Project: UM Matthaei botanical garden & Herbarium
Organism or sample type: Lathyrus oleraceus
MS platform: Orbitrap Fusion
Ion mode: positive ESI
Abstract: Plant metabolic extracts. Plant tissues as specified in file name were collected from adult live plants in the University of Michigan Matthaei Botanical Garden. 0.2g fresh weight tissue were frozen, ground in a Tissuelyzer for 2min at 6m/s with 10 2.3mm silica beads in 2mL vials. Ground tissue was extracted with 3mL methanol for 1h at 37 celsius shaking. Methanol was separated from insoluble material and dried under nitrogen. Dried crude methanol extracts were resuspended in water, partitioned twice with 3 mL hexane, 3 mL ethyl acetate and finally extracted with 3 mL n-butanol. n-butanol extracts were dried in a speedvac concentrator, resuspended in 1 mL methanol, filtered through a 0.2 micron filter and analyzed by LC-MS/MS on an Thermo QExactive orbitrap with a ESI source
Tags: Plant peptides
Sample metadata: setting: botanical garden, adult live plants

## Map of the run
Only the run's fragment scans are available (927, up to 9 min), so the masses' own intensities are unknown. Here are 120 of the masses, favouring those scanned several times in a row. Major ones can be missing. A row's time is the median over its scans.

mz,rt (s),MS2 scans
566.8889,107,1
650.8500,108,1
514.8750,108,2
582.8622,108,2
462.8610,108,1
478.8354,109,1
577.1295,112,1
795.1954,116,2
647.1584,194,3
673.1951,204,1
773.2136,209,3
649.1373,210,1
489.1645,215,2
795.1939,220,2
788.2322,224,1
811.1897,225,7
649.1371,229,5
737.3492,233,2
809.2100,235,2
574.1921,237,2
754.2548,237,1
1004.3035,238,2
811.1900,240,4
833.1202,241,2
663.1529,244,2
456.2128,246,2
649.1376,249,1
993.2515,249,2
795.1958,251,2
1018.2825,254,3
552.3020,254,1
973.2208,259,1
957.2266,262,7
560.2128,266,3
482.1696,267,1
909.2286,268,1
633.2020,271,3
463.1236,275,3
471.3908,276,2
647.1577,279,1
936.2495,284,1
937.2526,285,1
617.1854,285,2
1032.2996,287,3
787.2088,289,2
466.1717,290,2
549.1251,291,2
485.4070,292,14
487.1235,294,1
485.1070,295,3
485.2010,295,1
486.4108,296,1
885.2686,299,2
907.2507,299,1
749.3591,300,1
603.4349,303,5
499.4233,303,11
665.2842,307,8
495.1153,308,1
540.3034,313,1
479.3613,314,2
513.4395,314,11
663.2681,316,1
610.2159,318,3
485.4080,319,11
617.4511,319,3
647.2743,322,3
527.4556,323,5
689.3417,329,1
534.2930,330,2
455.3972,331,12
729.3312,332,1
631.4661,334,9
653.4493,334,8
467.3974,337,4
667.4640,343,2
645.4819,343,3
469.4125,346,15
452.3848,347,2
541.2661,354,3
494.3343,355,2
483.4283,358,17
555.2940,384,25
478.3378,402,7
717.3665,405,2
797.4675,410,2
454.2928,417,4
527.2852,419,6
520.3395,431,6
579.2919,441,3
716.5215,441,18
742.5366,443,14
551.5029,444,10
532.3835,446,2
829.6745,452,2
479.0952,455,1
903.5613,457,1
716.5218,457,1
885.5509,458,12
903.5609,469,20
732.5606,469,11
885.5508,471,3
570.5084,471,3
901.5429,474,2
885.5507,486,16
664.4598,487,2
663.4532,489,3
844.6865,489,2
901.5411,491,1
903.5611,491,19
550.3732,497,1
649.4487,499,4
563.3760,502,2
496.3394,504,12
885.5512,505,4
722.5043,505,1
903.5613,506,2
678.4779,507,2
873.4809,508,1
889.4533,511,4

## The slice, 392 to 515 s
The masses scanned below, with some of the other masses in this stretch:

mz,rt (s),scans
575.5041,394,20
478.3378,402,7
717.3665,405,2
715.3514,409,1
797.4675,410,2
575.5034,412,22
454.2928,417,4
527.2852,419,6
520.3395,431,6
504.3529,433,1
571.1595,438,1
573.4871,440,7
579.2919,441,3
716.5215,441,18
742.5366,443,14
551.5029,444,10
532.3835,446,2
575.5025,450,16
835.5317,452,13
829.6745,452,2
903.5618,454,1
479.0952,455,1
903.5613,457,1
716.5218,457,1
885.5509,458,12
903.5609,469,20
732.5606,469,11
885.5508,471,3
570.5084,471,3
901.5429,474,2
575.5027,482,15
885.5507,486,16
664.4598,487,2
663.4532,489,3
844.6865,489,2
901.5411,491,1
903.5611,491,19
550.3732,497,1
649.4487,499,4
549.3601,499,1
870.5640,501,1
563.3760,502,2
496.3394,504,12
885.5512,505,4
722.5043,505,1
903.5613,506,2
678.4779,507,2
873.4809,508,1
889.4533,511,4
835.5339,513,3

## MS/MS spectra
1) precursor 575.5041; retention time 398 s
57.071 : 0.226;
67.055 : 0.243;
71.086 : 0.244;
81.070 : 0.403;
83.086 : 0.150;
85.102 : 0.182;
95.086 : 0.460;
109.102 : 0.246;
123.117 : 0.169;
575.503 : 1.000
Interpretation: Ion C37H67O4+, likely [M+H-H2O]+ of C37H68O5; structure open. Likely class: Glycerolipids.
Peak formulas, by exact mass: 57.071 = C4H9+; 67.055 = C5H7+; 71.086 = C5H11+; 81.070 = C6H9+; 83.086 = C6H11+; 85.102 = C6H13+; 95.086 = C7H11+; 109.102 = C8H13+; 123.117 = C9H15+; 575.503 = precursor

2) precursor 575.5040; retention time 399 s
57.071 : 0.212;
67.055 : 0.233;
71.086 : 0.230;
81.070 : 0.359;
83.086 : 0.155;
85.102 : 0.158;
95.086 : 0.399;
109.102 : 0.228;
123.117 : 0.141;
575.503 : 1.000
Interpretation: Ion C37H67O4+, likely [M+H-H2O]+ of C37H68O5; structure open. Likely class: Glycerolipids.
Peak formulas, by exact mass: 57.071 = C4H9+; 67.055 = C5H7+; 71.086 = C5H11+; 81.070 = C6H9+; 83.086 = C6H11+; 85.102 = C6H13+; 95.086 = C7H11+; 109.102 = C8H13+; 123.117 = C9H15+; 575.503 = precursor

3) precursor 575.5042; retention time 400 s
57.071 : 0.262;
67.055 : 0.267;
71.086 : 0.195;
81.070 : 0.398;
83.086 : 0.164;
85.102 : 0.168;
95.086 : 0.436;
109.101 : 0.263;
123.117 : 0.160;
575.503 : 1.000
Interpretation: Ion C37H67O4+, likely [M+H-H2O]+ of C37H68O5; structure open. Likely class: Glycerolipids.
Peak formulas, by exact mass: 57.071 = C4H9+; 67.055 = C5H7+; 71.086 = C5H11+; 81.070 = C6H9+; 83.086 = C6H11+; 85.102 = C6H13+; 95.086 = C7H11+; 109.101 = C8H13+; 123.117 = C9H15+; 575.503 = precursor

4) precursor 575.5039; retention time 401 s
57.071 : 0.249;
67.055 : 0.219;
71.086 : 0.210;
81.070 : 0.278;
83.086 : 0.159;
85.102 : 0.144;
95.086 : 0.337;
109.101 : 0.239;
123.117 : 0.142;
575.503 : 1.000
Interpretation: Ion C37H67O4+, likely [M+H-H2O]+ of C37H68O5; structure open. Likely class: Glycerolipids.
Peak formulas, by exact mass: 57.071 = C4H9+; 67.055 = C5H7+; 71.086 = C5H11+; 81.070 = C6H9+; 83.086 = C6H11+; 85.102 = C6H13+; 95.086 = C7H11+; 109.101 = C8H13+; 123.117 = C9H15+; 575.503 = precursor

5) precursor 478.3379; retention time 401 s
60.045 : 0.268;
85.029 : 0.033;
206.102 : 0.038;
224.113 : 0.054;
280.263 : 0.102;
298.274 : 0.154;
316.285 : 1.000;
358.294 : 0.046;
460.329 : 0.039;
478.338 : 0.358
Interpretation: Ion formula C24H48NO8+; adduct and structure open. Likely class: Sphingolipids.
Peak formulas, by exact mass: 60.045 = C2H6NO+; 224.113 = C8H18NO6+; 280.263 = C18H34NO+ (loss of C6H14O7); 298.274 = C18H36NO2+ (loss of C6H12O6); 316.285 = C18H38NO3+ (loss of C6H10O5); 358.294 = C20H40NO4+ (loss of C4H8O4); 478.338 = precursor

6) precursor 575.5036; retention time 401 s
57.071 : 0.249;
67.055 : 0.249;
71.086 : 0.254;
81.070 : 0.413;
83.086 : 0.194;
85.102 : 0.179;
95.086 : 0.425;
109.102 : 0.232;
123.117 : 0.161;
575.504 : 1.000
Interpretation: Ion C37H67O4+, likely [M+H-H2O]+ of C37H68O5; structure open. Likely class: Glycerolipids.
Peak formulas, by exact mass: 57.071 = C4H9+; 67.055 = C5H7+; 71.086 = C5H11+; 81.070 = C6H9+; 83.086 = C6H11+; 85.102 = C6H13+; 95.086 = C7H11+; 109.102 = C8H13+; 123.117 = C9H15+; 575.504 = precursor

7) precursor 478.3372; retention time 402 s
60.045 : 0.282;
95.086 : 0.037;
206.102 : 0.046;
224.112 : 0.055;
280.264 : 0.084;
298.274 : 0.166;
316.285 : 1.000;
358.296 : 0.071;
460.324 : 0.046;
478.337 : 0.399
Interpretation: Ion formula C24H48NO8+; adduct and structure open. Likely class: Sphingolipids.
Peak formulas, by exact mass: 60.045 = C2H6NO+; 206.102 = C8H16NO5+; 224.112 = C8H18NO6+; 280.264 = C18H34NO+ (loss of C6H14O7); 298.274 = C18H36NO2+ (loss of C6H12O6); 316.285 = C18H38NO3+ (loss of C6H10O5); 358.296 = C20H40NO4+ (loss of C4H8O4); 478.337 = precursor

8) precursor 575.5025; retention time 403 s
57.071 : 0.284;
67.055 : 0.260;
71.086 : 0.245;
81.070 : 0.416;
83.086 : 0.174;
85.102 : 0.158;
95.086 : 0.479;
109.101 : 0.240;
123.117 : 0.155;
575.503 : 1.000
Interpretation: Ion C37H67O4+, likely [M+H-H2O]+ of C37H68O5; structure open. Likely class: Glycerolipids.
Peak formulas, by exact mass: 57.071 = C4H9+; 67.055 = C5H7+; 71.086 = C5H11+; 81.070 = C6H9+; 83.086 = C6H11+; 85.102 = C6H13+; 95.086 = C7H11+; 109.101 = C8H13+; 123.117 = C9H15+; 575.503 = precursor

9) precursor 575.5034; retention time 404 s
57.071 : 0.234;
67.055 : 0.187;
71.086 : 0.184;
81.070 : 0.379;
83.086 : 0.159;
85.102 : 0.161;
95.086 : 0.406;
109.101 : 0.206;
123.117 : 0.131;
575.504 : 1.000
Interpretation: Ion C37H67O4+, likely [M+H-H2O]+ of C37H68O5; structure open. Likely class: Glycerolipids.
Peak formulas, by exact mass: 57.071 = C4H9+; 67.055 = C5H7+; 71.086 = C5H11+; 81.070 = C6H9+; 83.086 = C6H11+; 85.102 = C6H13+; 95.086 = C7H11+; 109.101 = C8H13+; 123.117 = C9H15+; 575.504 = precursor

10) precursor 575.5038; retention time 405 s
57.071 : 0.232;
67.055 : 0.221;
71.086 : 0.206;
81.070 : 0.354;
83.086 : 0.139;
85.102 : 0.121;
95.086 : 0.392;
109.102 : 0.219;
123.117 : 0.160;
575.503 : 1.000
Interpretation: Ion C37H67O4+, likely [M+H-H2O]+ of C37H68O5; structure open. Likely class: Glycerolipids.
Peak formulas, by exact mass: 57.071 = C4H9+; 67.055 = C5H7+; 71.086 = C5H11+; 81.070 = C6H9+; 83.086 = C6H11+; 85.102 = C6H13+; 95.086 = C7H11+; 109.102 = C8H13+; 123.117 = C9H15+; 575.503 = precursor

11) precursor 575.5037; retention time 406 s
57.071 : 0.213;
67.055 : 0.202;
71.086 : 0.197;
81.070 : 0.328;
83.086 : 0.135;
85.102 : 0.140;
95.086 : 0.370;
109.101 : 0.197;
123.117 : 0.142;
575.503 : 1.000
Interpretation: Ion C37H67O4+, likely [M+H-H2O]+ of C37H68O5; structure open. Likely class: Glycerolipids.
Peak formulas, by exact mass: 57.071 = C4H9+; 67.055 = C5H7+; 71.086 = C5H11+; 81.070 = C6H9+; 83.086 = C6H11+; 85.102 = C6H13+; 95.086 = C7H11+; 109.101 = C8H13+; 123.117 = C9H15+; 575.503 = precursor

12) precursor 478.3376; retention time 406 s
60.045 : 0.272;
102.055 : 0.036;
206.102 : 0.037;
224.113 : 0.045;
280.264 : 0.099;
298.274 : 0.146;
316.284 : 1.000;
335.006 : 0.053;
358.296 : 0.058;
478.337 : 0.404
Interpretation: Ion formula C24H48NO8+; adduct and structure open. Likely class: Sphingolipids.
Peak formulas, by exact mass: 60.045 = C2H6NO+; 224.113 = C8H18NO6+; 280.264 = C18H34NO+ (loss of C6H14O7); 298.274 = C18H36NO2+ (loss of C6H12O6); 316.284 = C18H38NO3+ (loss of C6H10O5); 358.296 = C20H40NO4+ (loss of C4H8O4); 478.337 = precursor

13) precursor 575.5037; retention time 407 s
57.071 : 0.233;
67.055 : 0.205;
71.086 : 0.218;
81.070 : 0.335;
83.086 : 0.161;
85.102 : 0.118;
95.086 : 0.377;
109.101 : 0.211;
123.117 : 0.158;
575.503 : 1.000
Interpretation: Ion C37H67O4+, likely [M+H-H2O]+ of C37H68O5; structure open. Likely class: Glycerolipids.
Peak formulas, by exact mass: 57.071 = C4H9+; 67.055 = C5H7+; 71.086 = C5H11+; 81.070 = C6H9+; 83.086 = C6H11+; 85.102 = C6H13+; 95.086 = C7H11+; 109.101 = C8H13+; 123.117 = C9H15+; 575.503 = precursor

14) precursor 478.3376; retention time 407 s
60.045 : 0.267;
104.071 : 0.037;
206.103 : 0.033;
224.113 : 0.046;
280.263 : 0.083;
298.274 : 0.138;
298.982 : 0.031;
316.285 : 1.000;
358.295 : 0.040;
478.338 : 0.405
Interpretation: Ion formula C24H48NO8+; adduct and structure open. Likely class: Sphingolipids.
Peak formulas, by exact mass: 60.045 = C2H6NO+; 224.113 = C8H18NO6+; 280.263 = C18H34NO+ (loss of C6H14O7); 298.274 = C18H36NO2+ (loss of C6H12O6); 316.285 = C18H38NO3+ (loss of C6H10O5); 478.338 = precursor

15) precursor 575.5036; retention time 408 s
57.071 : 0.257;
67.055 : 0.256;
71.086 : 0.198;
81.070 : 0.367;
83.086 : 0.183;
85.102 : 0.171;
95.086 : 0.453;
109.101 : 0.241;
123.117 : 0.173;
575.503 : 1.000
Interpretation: Ion C37H67O4+, likely [M+H-H2O]+ of C37H68O5; structure open. Likely class: Glycerolipids.
Peak formulas, by exact mass: 57.071 = C4H9+; 67.055 = C5H7+; 71.086 = C5H11+; 81.070 = C6H9+; 83.086 = C6H11+; 85.102 = C6H13+; 95.086 = C7H11+; 109.101 = C8H13+; 123.117 = C9H15+; 575.503 = precursor

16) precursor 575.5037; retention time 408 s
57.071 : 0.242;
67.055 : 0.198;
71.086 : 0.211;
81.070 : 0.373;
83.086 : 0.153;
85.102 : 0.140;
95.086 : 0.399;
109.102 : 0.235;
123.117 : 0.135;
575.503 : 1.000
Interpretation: Ion C37H67O4+, likely [M+H-H2O]+ of C37H68O5; structure open. Likely class: Glycerolipids.
Peak formulas, by exact mass: 57.071 = C4H9+; 67.055 = C5H7+; 71.086 = C5H11+; 81.070 = C6H9+; 83.086 = C6H11+; 85.102 = C6H13+; 95.086 = C7H11+; 109.102 = C8H13+; 123.117 = C9H15+; 575.503 = precursor

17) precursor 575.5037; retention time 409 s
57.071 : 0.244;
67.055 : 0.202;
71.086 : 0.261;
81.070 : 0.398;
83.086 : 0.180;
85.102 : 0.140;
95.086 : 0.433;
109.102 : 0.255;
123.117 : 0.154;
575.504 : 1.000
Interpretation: Ion C37H67O4+, likely [M+H-H2O]+ of C37H68O5; structure open. Likely class: Glycerolipids.
Peak formulas, by exact mass: 57.071 = C4H9+; 67.055 = C5H7+; 71.086 = C5H11+; 81.070 = C6H9+; 83.086 = C6H11+; 85.102 = C6H13+; 95.086 = C7H11+; 109.102 = C8H13+; 123.117 = C9H15+; 575.504 = precursor

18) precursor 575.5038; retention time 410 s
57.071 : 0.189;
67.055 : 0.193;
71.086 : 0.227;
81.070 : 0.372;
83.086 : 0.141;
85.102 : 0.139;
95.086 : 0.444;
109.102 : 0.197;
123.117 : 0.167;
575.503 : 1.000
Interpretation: Ion C37H67O4+, likely [M+H-H2O]+ of C37H68O5; structure open. Likely class: Glycerolipids.
Peak formulas, by exact mass: 57.071 = C4H9+; 67.055 = C5H7+; 71.086 = C5H11+; 81.070 = C6H9+; 83.086 = C6H11+; 85.102 = C6H13+; 95.086 = C7H11+; 109.102 = C8H13+; 123.117 = C9H15+; 575.503 = precursor

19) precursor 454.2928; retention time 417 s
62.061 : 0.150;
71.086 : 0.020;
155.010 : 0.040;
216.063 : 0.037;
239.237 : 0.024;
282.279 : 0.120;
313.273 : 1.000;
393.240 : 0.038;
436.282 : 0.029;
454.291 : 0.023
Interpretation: Lipid: LPE 16:0 (C21H44NO7P, [M+H]+). The spectrum gives chain length, not branching or attachment site.
Peak formulas, by exact mass: 62.061 = C2H8NO+; 282.279 = C18H36NO+ (loss of C3H9O6P); 313.273 = C19H37O3+ (loss of C2H8NO4P); 454.291 = precursor

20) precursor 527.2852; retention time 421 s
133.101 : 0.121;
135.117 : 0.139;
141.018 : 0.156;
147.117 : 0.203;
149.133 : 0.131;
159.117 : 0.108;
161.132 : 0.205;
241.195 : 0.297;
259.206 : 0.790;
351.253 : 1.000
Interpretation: Ion formula C27H43O10+; adduct and structure open.
Peak formulas, by exact mass: 133.101 = C10H13+; 135.117 = C10H15+; 141.018 = C6H5O4+; 147.117 = C11H15+; 149.133 = C11H17+; 159.117 = C12H15+; 161.132 = C12H17+; 241.195 = C18H25+; 259.206 = C18H27O+; 351.253 = C21H35O4+ (loss of C6H8O6)

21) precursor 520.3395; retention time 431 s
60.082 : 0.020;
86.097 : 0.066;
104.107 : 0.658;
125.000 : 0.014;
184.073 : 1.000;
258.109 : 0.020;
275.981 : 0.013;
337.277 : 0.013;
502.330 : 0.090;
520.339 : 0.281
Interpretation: lysophosphatidylcholine; LPC 18:2; C26H50NO7P; [M+H]+.
Peak formulas, by exact mass: 86.097 = C5H12N+; 104.107 = C5H14NO+; 184.073 = C5H15NO4P+; 502.330 = C26H49NO6P+ (loss of H2O); 520.339 = precursor

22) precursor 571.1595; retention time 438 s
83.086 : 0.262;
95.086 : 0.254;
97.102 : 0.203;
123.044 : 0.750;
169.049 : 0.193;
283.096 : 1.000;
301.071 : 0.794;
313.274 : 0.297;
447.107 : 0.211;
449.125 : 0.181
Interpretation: Ion C32H27O10+, likely [M+H]+ of C32H26O10; structure open. A better scan would help confirm this.
Peak formulas, by exact mass: 83.086 = C6H11+; 95.086 = C7H11+; 97.102 = C7H13+; 123.044 = C7H7O2+; 169.049 = C8H9O4+; 283.096 = C17H15O4+; 301.071 = C16H13O6+; 447.107 = C25H19O8+ (loss of C7H8O2); 449.125 = C25H21O8+ (loss of C7H6O2)

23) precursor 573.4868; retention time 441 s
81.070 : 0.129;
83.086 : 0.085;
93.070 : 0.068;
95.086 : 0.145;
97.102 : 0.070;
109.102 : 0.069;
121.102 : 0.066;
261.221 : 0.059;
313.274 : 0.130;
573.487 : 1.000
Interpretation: Ion formula C35H66NaO4+; adduct and structure open. This ion alone may not settle the call.
Peak formulas, by exact mass: 81.070 = C6H9+; 83.086 = C6H11+; 93.070 = C7H9+; 95.086 = C7H11+; 97.102 = C7H13+; 109.102 = C8H13+; 121.102 = C9H13+; 261.221 = C18H29O+; 313.274 = C19H37O3+; 573.487 = precursor

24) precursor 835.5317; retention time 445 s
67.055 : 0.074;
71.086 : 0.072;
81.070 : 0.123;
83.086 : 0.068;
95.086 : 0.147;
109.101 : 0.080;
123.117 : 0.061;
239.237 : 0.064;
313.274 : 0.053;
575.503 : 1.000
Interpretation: Ion C43H80O13P+, likely [M+H]+ of C43H79O13P; structure open. Likely class: Glycerophospholipids.
Peak formulas, by exact mass: 67.055 = C5H7+; 71.086 = C5H11+; 81.070 = C6H9+; 83.086 = C6H11+; 95.086 = C7H11+; 109.101 = C8H13+; 123.117 = C9H15+; 239.237 = C16H31O+; 313.274 = C19H37O3+; 575.503 = C37H67O4+

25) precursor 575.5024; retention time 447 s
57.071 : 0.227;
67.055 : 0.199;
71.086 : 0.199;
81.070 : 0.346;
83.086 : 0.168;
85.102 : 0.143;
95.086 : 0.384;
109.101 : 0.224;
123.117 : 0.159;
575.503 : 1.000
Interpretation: Ion formula C37H67O4+; adduct and structure open. Likely class: Glycerolipids.
Peak formulas, by exact mass: 57.071 = C4H9+; 67.055 = C5H7+; 71.086 = C5H11+; 81.070 = C6H9+; 83.086 = C6H11+; 85.102 = C6H13+; 95.086 = C7H11+; 109.101 = C8H13+; 123.117 = C9H15+; 575.503 = precursor

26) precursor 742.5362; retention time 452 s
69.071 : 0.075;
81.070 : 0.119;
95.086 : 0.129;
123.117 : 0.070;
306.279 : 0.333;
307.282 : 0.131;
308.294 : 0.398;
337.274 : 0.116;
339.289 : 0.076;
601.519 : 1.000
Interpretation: [M+H]+ of PE 36:3, C41H76NO8P (rule-based lipid annotation).
Peak formulas, by exact mass: 69.071 = C5H9+; 81.070 = C6H9+; 95.086 = C7H11+; 123.117 = C9H15+; 306.279 = C20H36NO+; 308.294 = C20H38NO+; 337.274 = C21H37O3+; 339.289 = C21H39O3+; 601.519 = C39H69O4+ (loss of C2H8NO4P)

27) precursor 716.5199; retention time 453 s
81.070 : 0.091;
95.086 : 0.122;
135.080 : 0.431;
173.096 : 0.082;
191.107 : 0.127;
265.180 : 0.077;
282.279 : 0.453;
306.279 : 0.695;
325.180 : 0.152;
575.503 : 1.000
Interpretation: Fragments are those of a phosphatidylethanolamine. Mass fits PE 34:2, C39H74NO8P, as [M+H]+.
Peak formulas, by exact mass: 81.070 = C6H9+; 95.086 = C7H11+; 135.080 = C9H11O+; 173.096 = C12H13O+; 191.107 = C12H15O2+; 265.180 = C16H25O3+; 282.279 = C18H36NO+; 306.279 = C20H36NO+; 325.180 = C21H25O3+; 575.503 = C37H67O4+ (loss of C2H8NO4P)

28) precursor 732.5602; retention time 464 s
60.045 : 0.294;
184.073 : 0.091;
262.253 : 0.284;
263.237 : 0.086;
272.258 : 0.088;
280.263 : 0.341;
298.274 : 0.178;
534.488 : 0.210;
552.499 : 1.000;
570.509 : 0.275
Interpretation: Ion C40H78NO10+, likely [M+H]+ of C40H77NO10; structure open. Likely class: Sphingolipids.
Peak formulas, by exact mass: 60.045 = C2H6NO+; 262.253 = C18H32N+; 263.237 = C18H31O+; 272.258 = C16H34NO2+; 280.263 = C18H34NO+; 298.274 = C18H36NO2+; 534.488 = C34H64NO3+ (loss of C6H14O7); 552.499 = C34H66NO4+ (loss of C6H12O6); 570.509 = C34H68NO5+ (loss of C6H10O5)

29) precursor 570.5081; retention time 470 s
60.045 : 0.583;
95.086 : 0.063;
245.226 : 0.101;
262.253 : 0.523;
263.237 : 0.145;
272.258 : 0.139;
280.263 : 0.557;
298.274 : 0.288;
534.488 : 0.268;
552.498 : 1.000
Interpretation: Ion formula C34H68NO5+; adduct and structure open.
Peak formulas, by exact mass: 60.045 = C2H6NO+; 95.086 = C7H11+; 245.226 = C18H29+; 262.253 = C18H32N+; 263.237 = C18H31O+; 272.258 = C16H34NO2+; 280.263 = C18H34NO+; 298.274 = C18H36NO2+; 534.488 = C34H64NO3+ (loss of 2 H2O); 552.498 = C34H66NO4+ (loss of H2O)

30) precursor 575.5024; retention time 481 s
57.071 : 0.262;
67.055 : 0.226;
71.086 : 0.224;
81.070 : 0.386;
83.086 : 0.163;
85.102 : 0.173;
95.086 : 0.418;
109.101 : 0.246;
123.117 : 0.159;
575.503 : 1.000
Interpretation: Ion C37H67O4+, likely [M+H-H2O]+ of C37H68O5; structure open. Likely class: Glycerolipids.
Peak formulas, by exact mass: 57.071 = C4H9+; 67.055 = C5H7+; 71.086 = C5H11+; 81.070 = C6H9+; 83.086 = C6H11+; 85.102 = C6H13+; 95.086 = C7H11+; 109.101 = C8H13+; 123.117 = C9H15+; 575.503 = precursor

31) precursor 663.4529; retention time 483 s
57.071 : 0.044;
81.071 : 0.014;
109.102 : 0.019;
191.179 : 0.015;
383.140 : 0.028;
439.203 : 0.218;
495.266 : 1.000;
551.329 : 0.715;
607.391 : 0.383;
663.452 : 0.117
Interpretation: Tris(2,4-di-tert-butylphenyl)phosphate, C42H63O4P, [M+H]+, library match (level 2). SMILES CC(C)(C)c1ccc(OP(=O)(Oc2ccc(C(C)(C)C)cc2C(C)(C)C)Oc2ccc(C(C)(C)C)cc2C(C)(C)C)c(C(C)(C)C)c1. Compound class: Organic acids and derivatives / Organic phosphoric acids and derivatives.
Peak formulas, by exact mass: 383.140 = C22H24O4P+; 439.203 = C26H32O4P+; 495.266 = C30H40O4P+ (loss of C12H24); 551.329 = C34H48O4P+ (loss of C8H16); 607.391 = C38H56O4P+ (loss of C4H8); 663.452 = precursor

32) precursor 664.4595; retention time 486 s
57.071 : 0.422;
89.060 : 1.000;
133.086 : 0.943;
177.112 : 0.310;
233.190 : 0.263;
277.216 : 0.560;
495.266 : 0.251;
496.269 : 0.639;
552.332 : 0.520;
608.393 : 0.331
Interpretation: Ion formula C34H66NO11+; adduct and structure open.
Peak formulas, by exact mass: 57.071 = C4H9+; 89.060 = C4H9O2+; 133.086 = C6H13O3+; 177.112 = C8H17O4+; 233.190 = C16H25O+; 277.216 = C18H29O2+

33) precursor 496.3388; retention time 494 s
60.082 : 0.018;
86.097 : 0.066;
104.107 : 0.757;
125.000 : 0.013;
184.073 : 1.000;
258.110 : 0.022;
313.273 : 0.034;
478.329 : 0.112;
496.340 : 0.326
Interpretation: Fragments are those of a lysophosphatidylcholine. Mass fits LPC 16:0, C24H50NO7P, as [M+H]+.
Peak formulas, by exact mass: 86.097 = C5H12N+; 104.107 = C5H14NO+; 184.073 = C5H15NO4P+; 478.329 = C24H49NO6P+ (loss of H2O); 496.340 = precursor

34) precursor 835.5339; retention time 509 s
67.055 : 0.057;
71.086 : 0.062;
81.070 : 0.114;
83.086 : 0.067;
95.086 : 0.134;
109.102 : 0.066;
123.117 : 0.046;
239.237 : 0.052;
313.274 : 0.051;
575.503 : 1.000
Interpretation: Ion C43H80O13P+, likely [M+H]+ of C43H79O13P; structure open. Likely class: Glycerophospholipids.
Peak formulas, by exact mass: 67.055 = C5H7+; 71.086 = C5H11+; 81.070 = C6H9+; 83.086 = C6H11+; 95.086 = C7H11+; 109.102 = C8H13+; 123.117 = C9H15+; 239.237 = C16H31O+; 313.274 = C19H37O3+; 575.503 = C37H67O4+

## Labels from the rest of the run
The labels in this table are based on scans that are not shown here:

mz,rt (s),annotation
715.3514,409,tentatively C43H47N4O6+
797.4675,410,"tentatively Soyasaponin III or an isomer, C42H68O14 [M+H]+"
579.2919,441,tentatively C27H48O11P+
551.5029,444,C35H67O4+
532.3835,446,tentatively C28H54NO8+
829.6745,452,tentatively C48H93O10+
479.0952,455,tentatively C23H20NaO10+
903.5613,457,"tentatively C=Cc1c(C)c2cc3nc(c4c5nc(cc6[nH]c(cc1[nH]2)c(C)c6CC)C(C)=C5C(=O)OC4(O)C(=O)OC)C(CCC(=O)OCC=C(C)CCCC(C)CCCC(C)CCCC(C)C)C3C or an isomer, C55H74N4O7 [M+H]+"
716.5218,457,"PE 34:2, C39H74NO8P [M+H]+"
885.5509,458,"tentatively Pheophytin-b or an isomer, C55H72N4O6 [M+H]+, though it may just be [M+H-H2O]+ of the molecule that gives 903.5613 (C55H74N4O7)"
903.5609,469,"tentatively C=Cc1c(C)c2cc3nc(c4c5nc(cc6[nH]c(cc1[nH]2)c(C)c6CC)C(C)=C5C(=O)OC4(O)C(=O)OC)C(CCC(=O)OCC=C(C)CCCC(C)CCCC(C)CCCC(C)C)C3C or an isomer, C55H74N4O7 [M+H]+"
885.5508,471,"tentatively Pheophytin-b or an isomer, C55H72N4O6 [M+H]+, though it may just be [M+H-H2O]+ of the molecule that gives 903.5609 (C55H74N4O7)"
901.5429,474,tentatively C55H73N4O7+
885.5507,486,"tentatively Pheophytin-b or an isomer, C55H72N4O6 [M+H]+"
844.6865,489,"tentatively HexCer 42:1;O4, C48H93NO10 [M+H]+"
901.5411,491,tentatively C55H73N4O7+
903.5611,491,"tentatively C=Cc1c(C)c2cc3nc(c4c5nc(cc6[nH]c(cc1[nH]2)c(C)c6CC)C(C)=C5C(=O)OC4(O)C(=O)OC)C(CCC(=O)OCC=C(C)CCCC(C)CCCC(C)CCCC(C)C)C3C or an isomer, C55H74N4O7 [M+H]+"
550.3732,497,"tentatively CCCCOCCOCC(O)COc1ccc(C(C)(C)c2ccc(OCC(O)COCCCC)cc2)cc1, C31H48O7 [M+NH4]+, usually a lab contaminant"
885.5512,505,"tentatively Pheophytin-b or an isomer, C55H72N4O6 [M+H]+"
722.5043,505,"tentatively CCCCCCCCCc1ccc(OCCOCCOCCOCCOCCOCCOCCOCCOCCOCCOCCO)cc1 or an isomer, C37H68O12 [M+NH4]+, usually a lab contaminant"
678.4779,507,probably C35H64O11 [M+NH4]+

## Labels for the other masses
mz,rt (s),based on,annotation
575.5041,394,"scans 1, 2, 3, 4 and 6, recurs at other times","probably C37H68O5 [M+H-H2O]+ (perhaps background, or a peak's tail)"
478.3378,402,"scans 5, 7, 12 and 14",C24H48NO8+
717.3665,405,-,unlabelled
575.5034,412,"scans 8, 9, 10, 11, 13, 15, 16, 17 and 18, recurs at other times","probably C37H68O5 [M+H-H2O]+ (perhaps background, or a peak's tail)"
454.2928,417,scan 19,"LPE 16:0, C21H44NO7P [M+H]+"
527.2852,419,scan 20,C27H43O10+
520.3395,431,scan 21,"LPC 18:2, C26H50NO7P [M+H]+"
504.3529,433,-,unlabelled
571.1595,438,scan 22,probably C32H26O10 [M+H]+
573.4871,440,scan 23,probably C35H66NaO4+
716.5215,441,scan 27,"PE 34:2, C39H74NO8P [M+H]+"
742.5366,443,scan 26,"PE 36:3, C41H76NO8P [M+H]+"
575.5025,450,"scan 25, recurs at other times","C37H67O4+ (perhaps background, or a peak's tail)"
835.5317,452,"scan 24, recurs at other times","probably C43H79O13P [M+H]+ (perhaps background, or a peak's tail)"
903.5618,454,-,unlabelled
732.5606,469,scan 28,probably C40H77NO10 [M+H]+
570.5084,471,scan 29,C34H68NO5+
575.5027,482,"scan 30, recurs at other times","probably C37H68O5 [M+H-H2O]+ (perhaps background, or a peak's tail)"
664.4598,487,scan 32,C34H66NO11+
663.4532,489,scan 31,"putatively Tris(2,4-di-tert-butylphenyl)phosphate, C42H63O4P [M+H]+, usually a lab contaminant"
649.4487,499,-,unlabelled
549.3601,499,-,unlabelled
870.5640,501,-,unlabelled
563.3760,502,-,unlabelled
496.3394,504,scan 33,"LPC 16:0, C24H50NO7P [M+H]+"
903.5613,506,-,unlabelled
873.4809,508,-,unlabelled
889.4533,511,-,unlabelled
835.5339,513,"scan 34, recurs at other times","probably C43H79O13P [M+H]+ (perhaps background, or a peak's tail)"